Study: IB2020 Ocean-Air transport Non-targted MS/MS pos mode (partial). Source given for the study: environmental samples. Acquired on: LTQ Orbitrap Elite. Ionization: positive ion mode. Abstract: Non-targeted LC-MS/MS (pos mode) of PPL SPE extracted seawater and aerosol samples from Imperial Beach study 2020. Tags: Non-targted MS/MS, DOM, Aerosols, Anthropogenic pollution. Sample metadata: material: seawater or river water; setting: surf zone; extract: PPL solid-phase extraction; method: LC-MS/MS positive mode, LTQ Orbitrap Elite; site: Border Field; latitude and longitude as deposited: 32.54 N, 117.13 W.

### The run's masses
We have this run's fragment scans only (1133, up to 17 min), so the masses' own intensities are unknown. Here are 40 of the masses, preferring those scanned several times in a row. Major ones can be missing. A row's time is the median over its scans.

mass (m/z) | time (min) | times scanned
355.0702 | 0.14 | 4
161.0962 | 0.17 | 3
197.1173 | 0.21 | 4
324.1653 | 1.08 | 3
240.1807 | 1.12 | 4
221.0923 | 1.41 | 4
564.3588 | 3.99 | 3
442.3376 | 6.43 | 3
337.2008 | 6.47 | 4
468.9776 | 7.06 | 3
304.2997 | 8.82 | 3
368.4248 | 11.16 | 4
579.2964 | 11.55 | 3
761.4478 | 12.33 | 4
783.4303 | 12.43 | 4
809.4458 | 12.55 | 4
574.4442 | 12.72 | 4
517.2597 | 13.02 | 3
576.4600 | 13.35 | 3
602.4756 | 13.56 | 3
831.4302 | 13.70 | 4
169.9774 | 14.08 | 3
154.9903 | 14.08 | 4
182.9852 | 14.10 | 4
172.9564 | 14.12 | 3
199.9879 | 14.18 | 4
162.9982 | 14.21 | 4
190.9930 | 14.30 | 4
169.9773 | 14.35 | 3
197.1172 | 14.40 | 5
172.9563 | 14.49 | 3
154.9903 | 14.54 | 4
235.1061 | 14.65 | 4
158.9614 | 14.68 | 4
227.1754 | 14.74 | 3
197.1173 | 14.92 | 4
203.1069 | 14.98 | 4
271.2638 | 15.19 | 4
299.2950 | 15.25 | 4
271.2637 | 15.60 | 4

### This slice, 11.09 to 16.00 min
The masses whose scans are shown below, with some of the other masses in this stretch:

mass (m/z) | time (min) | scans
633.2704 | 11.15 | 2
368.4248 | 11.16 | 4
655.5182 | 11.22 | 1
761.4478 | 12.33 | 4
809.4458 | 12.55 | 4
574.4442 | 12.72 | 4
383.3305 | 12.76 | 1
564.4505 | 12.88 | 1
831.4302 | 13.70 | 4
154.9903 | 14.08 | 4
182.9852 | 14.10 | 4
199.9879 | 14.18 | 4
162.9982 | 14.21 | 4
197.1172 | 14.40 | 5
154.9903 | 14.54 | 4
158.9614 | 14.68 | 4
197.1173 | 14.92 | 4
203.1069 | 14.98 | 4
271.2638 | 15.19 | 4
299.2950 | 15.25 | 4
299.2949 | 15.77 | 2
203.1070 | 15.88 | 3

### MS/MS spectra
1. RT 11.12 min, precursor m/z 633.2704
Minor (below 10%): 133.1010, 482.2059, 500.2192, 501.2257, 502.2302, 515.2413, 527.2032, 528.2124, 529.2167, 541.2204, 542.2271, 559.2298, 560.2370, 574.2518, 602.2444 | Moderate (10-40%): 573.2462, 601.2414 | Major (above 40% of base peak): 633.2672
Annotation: Losses from the precursor: CH4O to 601.2414, C2H4O2 to 573.2462, C5H8O4 to 501.2257. No confident formula. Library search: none.

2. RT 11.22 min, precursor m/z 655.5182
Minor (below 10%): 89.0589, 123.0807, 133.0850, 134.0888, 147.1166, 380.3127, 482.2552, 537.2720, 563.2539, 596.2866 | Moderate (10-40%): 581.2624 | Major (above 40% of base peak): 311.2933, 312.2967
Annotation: Tentative composition C34H72NO10+. What was isolated is the M+1 isotope of that ion.

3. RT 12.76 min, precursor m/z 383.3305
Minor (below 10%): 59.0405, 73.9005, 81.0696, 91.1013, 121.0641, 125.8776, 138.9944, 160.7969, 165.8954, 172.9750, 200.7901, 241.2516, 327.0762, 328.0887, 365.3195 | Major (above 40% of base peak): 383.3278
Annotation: Tentative composition C27H43O+.

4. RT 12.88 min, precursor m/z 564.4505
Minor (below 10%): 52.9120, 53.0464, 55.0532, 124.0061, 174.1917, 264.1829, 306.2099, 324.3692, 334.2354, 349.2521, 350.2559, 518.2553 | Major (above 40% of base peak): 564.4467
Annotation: Tentative composition C32H61NNaO5+. What was isolated is the M+2 isotope of that ion.

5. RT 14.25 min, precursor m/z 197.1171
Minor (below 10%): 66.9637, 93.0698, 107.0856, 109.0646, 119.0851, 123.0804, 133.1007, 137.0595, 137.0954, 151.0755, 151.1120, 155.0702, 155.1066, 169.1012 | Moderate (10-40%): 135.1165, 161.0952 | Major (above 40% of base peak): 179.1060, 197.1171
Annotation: Tentatively Loliolide, CC1(C)CC(O)CC2(C)OC(=O)C=C12 (C11H16O3, [M+H]+). Estimated probability 0.57.
Candidates for C11H16O3 [M+H]+, with the chance of each:
  57% Loliolide, CC1(C)CC(O)CC2(C)OC(=O)C=C12
  43% not listed
Peak assignments:
  m/z 107.0856 C8H11+ (loss of C3H6O3)
  m/z 109.0646 C7H9O+ (loss of C4H8O2)
  m/z 123.0804 C8H11O+ (loss of C3H6O2)
  m/z 133.1007 C10H13+ (loss of CH2O2 + H2O)
  m/z 135.1165 C10H15+ (loss of CH2O3)
  m/z 137.0595 C8H9O2+ (loss of C3H8O)
  m/z 137.0954 C9H13O+ (loss of C2H4O2)
  m/z 151.0755 C9H11O2+ (loss of C2H6O)
  m/z 151.1120 C10H15O+ (loss of CH2O2)
  m/z 155.0702 C8H11O3+ (loss of C3H6)
  m/z 155.1066 C9H15O2+ (loss of C2H2O)
  m/z 161.0952 C11H13O+ (loss of 2 H2O)
  m/z 179.1060 C11H15O2+ (loss of H2O)
  m/z 197.1171 C11H17O3+ (precursor)

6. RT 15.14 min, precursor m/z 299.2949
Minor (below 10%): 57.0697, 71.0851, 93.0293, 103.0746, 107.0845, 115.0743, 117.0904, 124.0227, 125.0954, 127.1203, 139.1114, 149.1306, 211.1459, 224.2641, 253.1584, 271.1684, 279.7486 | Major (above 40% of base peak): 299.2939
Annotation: The ion is C19H39O2+. This scan alone may not settle the call.

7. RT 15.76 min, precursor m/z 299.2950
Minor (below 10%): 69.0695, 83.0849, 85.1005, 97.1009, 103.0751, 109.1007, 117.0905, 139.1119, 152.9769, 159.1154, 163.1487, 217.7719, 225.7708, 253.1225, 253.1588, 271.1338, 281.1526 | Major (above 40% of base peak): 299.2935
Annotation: [M+H]+ of C19H38O2; a weak lead is Methyl stearate, CCCCCCCCCCCCCCCCCC(=O)OC or something close to it.

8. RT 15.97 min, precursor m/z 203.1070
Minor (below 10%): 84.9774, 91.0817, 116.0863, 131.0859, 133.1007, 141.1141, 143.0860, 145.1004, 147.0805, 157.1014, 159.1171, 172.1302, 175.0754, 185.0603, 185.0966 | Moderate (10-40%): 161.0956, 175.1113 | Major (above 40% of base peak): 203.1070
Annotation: Losses from the precursor: CO to 175.1113, C2H4 to 175.0754, C2H2O to 161.0956, CH2O2 to 157.1014. Ranked ion formulas (unconfirmed): C13H15O2+, score 0.73. Assuming C13H15O2+: fragment formulas: 175.1113 C12H15O+, 175.0754 C11H11O2+, 161.0956 C11H13O+, 159.1171 C12H15+, 157.1014 C12H13+, 147.0805 C10H11O+, 145.1004 C11H13+, 133.1007 C10H13+, 131.0859 C10H11+. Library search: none.

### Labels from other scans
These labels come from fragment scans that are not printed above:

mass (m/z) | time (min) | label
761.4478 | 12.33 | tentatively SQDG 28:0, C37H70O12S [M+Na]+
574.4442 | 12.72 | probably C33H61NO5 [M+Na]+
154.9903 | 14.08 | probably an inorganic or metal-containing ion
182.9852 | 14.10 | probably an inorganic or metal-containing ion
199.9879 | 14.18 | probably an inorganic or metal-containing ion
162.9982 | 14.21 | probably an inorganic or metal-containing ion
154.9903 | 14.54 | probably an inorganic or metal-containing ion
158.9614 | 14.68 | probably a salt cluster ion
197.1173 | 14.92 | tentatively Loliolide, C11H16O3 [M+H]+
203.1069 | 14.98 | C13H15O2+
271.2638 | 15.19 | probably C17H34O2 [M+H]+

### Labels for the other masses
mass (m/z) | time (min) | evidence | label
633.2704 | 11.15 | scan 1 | not assigned
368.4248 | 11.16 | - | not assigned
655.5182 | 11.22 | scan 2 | perhaps an isotope peak of C34H72NO10+
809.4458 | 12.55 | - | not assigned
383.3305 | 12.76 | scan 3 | tentatively C27H43O+
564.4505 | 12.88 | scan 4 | perhaps an isotope peak of C32H61NNaO5+
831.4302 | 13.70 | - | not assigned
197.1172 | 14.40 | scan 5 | tentatively Loliolide, C11H16O3 [M+H]+
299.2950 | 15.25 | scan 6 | probably C19H39O2+
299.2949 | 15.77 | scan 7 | tentatively Methyl stearate or an isomer, C19H38O2 [M+H]+
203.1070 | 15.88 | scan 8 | not assigned